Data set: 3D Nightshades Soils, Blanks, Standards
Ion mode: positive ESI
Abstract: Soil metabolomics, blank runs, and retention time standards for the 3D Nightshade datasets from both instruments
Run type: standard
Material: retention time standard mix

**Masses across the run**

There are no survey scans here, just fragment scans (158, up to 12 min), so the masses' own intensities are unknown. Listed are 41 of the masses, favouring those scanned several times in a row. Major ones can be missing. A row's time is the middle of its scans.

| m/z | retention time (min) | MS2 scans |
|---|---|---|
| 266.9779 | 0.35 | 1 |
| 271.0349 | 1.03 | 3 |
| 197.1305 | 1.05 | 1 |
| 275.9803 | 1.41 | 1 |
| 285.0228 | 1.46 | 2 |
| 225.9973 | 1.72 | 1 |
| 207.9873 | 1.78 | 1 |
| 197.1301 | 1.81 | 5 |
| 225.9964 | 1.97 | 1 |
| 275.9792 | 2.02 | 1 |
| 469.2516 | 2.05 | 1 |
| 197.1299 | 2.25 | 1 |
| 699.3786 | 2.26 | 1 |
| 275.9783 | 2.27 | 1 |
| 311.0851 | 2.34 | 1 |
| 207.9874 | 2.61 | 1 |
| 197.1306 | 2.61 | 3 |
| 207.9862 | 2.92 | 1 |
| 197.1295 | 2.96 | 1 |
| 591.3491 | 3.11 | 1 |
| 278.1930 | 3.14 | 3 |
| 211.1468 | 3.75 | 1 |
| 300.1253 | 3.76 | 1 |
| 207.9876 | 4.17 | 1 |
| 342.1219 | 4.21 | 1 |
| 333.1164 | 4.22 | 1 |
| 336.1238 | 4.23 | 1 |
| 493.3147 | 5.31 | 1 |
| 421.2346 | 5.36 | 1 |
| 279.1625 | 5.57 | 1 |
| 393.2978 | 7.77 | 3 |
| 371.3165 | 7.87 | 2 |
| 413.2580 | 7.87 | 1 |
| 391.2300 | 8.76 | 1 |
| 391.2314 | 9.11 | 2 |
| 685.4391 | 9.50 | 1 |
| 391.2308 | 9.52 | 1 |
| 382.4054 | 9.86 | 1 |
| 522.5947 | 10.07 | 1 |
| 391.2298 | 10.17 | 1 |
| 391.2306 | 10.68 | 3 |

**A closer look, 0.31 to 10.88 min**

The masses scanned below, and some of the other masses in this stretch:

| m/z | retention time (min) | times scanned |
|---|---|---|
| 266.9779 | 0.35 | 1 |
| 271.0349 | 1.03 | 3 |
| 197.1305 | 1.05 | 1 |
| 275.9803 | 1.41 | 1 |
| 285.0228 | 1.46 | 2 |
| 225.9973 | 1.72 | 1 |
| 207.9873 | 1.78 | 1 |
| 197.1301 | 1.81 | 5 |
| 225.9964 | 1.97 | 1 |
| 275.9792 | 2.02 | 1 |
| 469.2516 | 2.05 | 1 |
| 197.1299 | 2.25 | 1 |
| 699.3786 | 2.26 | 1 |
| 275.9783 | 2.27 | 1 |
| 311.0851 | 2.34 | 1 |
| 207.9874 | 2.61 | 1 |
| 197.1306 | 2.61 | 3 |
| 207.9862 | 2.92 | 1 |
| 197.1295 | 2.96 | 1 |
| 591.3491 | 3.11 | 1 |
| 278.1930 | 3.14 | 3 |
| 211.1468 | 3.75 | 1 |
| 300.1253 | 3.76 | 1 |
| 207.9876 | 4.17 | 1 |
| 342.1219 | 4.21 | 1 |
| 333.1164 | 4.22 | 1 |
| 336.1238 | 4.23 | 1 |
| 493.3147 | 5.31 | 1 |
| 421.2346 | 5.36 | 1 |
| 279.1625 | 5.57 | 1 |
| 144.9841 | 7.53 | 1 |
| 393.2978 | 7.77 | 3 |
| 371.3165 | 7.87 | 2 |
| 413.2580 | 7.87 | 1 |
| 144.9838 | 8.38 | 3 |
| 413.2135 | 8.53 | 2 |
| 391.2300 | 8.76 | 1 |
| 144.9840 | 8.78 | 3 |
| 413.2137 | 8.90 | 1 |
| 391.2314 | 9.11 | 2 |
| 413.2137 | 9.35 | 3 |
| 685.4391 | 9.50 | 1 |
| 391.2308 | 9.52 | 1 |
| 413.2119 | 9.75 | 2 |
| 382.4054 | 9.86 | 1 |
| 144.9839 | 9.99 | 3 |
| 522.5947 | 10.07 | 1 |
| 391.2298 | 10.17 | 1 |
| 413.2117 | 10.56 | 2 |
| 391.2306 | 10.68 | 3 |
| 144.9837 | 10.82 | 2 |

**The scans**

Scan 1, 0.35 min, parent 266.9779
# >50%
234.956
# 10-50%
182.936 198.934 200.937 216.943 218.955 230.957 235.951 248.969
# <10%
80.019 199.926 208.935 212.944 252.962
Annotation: Likely inorganic or metal-containing ion. Estimated probability 0.80.

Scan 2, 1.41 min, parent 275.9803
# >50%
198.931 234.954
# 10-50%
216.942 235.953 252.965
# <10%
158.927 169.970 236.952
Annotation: Likely inorganic or metal-containing ion. Estimated probability 0.80.

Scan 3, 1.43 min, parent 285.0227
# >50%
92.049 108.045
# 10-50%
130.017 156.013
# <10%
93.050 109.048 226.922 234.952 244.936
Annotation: Formula candidates: C12H8ClF2N2O2+, score 0.50. The first would be C12H7ClF2N2O2 as [M+H]+. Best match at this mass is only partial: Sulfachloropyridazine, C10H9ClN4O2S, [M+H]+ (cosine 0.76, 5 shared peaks).

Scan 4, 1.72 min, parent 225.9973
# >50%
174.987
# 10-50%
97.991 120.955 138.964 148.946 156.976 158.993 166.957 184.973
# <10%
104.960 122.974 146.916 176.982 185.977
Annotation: Likely inorganic or metal-containing ion. Estimated probability 0.80.

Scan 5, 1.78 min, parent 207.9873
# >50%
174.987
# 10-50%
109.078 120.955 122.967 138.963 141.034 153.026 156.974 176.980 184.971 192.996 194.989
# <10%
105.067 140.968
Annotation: Likely inorganic or metal-containing ion. Estimated probability 0.80.

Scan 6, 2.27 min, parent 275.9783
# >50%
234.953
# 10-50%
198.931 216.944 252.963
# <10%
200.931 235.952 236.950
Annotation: Likely inorganic or metal-containing ion. Estimated probability 0.80.

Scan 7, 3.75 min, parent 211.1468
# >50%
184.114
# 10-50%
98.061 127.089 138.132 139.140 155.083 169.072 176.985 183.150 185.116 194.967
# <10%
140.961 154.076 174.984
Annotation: Neutral losses: C4H8 to 155.083. Formula: undetermined. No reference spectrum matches.

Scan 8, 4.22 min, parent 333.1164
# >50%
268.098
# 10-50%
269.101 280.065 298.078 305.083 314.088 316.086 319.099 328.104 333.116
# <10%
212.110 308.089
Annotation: Likely metal adduct ion. Estimated probability 0.56.

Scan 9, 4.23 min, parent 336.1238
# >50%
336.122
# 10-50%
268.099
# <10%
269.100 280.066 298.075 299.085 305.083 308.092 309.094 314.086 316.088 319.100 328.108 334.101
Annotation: [M+Na]+ of C18H19NO4, probably Coumarin 314, CCOC(=O)c1cc2cc3c4c(c2oc1=O)CCCN4CCC3.

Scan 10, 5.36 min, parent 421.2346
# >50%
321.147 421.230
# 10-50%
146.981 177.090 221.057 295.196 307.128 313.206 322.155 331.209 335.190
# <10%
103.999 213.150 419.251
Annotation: Likely Tri(butoxyethyl)phosphate, CCCCOCCOP(=O)(OCCOCCCC)OCCOCCCC or a close isomer (C18H39O7P, [M+Na]+). Estimated probability 0.82. Likely class: Organic phosphoric acids and derivatives.
Peaks:
- m/z 421.230 precursor
- m/z 321.147 C12H27NaO6P+
- m/z 307.128 C11H25NaO6P+
- m/z 213.150 C12H21O3+
- m/z 146.981 C2H5NaO4P+
Candidates for C18H39O7P [M+Na]+, with the chance of each:
- Tri(butoxyethyl)phosphate, CCCCOCCOP(=O)(OCCOCCCC)OCCOCCCC: 0.56
- not listed: 0.44

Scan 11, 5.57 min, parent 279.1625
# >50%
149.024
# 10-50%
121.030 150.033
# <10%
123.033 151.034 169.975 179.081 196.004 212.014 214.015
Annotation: Formula candidates: C13H27O4S+, score 0.12. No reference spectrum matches.

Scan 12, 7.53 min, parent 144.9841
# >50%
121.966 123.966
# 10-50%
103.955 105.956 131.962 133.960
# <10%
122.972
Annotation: Likely inorganic or metal-containing ion. Estimated probability 0.80.

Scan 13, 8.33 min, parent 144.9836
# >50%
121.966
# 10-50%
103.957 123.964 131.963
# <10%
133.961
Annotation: Likely inorganic or metal-containing ion. Estimated probability 0.80.

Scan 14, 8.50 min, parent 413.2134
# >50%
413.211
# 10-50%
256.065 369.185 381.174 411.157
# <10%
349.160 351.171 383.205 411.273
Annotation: Best ion formula, uncertain: C15H30N6NaO6+. Another ion of the same compound would help confirm this.

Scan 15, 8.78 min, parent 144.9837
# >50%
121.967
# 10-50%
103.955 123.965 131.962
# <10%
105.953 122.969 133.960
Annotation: Best ion formula, uncertain: C5H2N2NaS+. The call may need more than this one scan. Some main peaks are unassigned, so the spectrum may be mixed.

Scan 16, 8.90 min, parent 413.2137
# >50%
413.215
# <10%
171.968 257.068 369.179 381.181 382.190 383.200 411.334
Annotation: [M+Na]+ of C15H30N6O6, probably Hexa(methoxymethyl)melamine, COCN(COC)c1nc(N(COC)COC)nc(N(COC)COC)n1. Estimated probability 0.71.
Peaks:
- m/z 413.215 precursor
- m/z 383.200 C14H28N6NaO5+ (loss of CH2O)
- m/z 381.181 C14H26N6NaO5+ (loss of CH4O)
Candidates for C15H30N6O6 [M+Na]+, with the chance of each:
- Hexa(methoxymethyl)melamine, COCN(COC)c1nc(N(COC)COC)nc(N(COC)COC)n1: 0.71
- not listed: 0.29

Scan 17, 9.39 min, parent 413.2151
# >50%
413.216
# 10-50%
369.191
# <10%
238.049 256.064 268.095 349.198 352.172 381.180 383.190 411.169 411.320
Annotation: Best ion formula, uncertain: C15H30N6NaO6+. Another ion of the same compound would help confirm this. Estimated probability 0.68.
Peaks:
- m/z 381.180 C14H26N6NaO5+ (loss of CH4O)
- m/z 349.198 C14H26N6NaO3+ (loss of CH2O2 + H2O)
- m/z 256.064 C6H11N5NaO5+

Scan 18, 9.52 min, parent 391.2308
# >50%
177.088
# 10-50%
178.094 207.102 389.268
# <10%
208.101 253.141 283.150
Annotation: [M+H]+ of C15H30N6O6, probably Hexa(methoxymethyl)melamine, COCN(COC)c1nc(N(COC)COC)nc(N(COC)COC)n1. Estimated probability 0.89. Likely class: Organonitrogen compounds.
Peaks:
- m/z 208.101 C5H14N5O4+
Candidates for C15H30N6O6 [M+H]+, with the chance of each:
- Hexa(methoxymethyl)melamine, COCN(COC)c1nc(N(COC)COC)nc(N(COC)COC)n1: 0.89
- not listed: 0.11

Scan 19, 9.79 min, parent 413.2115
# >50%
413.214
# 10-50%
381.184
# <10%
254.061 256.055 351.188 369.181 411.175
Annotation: Best ion formula, uncertain: C15H30N6NaO6+. Estimated probability 0.60.
Peaks:
- m/z 413.214 precursor
- m/z 381.184 C14H26N6NaO5+ (loss of CH4O)
- m/z 369.181 C13H26N6NaO5+ (loss of C2H4O)
- m/z 256.055 C7H11N3NaO6+
- m/z 254.061 C9H13NNaO6+
Candidates for C15H30N6O6 [M+Na]+, with the chance of each:
- COCN(CCO)c1nc(N(CCO)COC)nc(N(COC)COC)n1: 0.38
- not listed: 0.62

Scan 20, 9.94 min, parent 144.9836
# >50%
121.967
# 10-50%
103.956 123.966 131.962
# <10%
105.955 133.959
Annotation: Likely inorganic or metal-containing ion. Estimated probability 0.80.

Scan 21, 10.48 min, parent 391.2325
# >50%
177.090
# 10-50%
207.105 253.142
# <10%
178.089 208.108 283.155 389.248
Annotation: Ion C15H31N6O6+, likely [M+H]+ of C15H30N6O6; structure open. Estimated probability 0.87. Likely class: Organonitrogen compounds.
Peaks:
- m/z 177.090 C11H13O2+

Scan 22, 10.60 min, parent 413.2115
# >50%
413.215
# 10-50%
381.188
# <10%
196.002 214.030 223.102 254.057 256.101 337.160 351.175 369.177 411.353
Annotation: [M+Na]+ of C15H30N6O6, probably Hexa(methoxymethyl)melamine, COCN(COC)c1nc(N(COC)COC)nc(N(COC)COC)n1. Estimated probability 0.79.
Peaks:
- m/z 413.215 precursor
- m/z 381.188 C14H26N6NaO5+ (loss of CH4O)
- m/z 369.177 C14H26N4NaO6+ (loss of CH4N2)
- m/z 223.102 C6H15N4O5+
Candidates for C15H30N6O6 [M+Na]+, with the chance of each:
- Hexa(methoxymethyl)melamine, COCN(COC)c1nc(N(COC)COC)nc(N(COC)COC)n1: 0.79
- not listed: 0.21

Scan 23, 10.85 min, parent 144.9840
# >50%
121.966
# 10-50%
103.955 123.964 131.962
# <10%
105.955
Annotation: Likely inorganic or metal-containing ion. Estimated probability 0.80.

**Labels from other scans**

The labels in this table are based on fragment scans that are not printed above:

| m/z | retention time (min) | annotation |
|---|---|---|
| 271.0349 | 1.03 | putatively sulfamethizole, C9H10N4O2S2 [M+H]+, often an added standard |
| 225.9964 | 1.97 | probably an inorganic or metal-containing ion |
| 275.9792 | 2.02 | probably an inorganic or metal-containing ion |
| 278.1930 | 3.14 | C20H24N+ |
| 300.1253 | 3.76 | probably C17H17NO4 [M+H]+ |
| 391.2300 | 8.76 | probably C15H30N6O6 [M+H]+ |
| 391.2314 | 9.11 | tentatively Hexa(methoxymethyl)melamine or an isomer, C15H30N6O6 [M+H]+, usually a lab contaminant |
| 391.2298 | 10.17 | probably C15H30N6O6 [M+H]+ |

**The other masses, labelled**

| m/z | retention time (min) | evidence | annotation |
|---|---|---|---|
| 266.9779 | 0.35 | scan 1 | probably an inorganic or metal-containing ion |
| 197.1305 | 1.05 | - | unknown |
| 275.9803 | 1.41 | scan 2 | probably an inorganic or metal-containing ion |
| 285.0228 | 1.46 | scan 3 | unknown |
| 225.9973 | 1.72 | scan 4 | probably an inorganic or metal-containing ion |
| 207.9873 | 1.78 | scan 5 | probably an inorganic or metal-containing ion |
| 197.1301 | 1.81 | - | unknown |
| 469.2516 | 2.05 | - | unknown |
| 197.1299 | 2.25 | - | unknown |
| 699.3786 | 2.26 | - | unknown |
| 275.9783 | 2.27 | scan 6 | probably an inorganic or metal-containing ion |
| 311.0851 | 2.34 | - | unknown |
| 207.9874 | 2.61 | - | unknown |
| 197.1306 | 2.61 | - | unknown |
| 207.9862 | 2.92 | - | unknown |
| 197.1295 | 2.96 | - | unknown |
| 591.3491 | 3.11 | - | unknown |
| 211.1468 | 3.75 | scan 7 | unknown |
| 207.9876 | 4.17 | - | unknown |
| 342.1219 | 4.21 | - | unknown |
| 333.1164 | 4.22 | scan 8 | probably a metal adduct ion |
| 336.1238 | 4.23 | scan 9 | likely Coumarin 314, C18H19NO4 [M+Na]+, usually a lab contaminant |
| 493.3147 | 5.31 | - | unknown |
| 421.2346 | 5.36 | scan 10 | likely Tri(butoxyethyl)phosphate or an isomer, C18H39O7P [M+Na]+, usually a lab contaminant |
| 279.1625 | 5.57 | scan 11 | unknown |
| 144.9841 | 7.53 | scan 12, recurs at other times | probably an inorganic or metal-containing ion (perhaps background, or a peak's tail) |
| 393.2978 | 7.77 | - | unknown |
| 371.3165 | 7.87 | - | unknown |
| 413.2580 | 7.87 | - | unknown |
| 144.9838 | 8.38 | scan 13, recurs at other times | probably an inorganic or metal-containing ion (perhaps background, or a peak's tail) |
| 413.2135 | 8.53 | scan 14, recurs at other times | tentatively C15H30N6NaO6+ (perhaps background, or a peak's tail) |
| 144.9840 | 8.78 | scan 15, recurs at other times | tentatively C5H2N2NaS+ (the spectrum may be mixed) (perhaps background, or a peak's tail) |
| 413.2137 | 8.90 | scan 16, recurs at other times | likely Hexa(methoxymethyl)melamine, C15H30N6O6 [M+Na]+, usually a lab contaminant (perhaps background, or a peak's tail) |
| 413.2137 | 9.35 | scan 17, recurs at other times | tentatively C15H30N6NaO6+ (perhaps background, or a peak's tail) |
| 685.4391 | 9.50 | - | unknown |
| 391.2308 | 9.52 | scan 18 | likely Hexa(methoxymethyl)melamine, C15H30N6O6 [M+H]+, usually a lab contaminant |
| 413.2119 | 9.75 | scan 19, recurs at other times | tentatively C15H30N6NaO6+ (perhaps background, or a peak's tail) |
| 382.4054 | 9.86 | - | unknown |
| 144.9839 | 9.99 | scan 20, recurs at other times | probably an inorganic or metal-containing ion (perhaps background, or a peak's tail) |
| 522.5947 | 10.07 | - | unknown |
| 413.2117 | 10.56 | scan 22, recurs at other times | likely Hexa(methoxymethyl)melamine, C15H30N6O6 [M+Na]+, usually a lab contaminant (perhaps background, or a peak's tail) |
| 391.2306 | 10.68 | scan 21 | probably C15H30N6O6 [M+H]+ |
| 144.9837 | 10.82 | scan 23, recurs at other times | probably an inorganic or metal-containing ion (perhaps background, or a peak's tail) |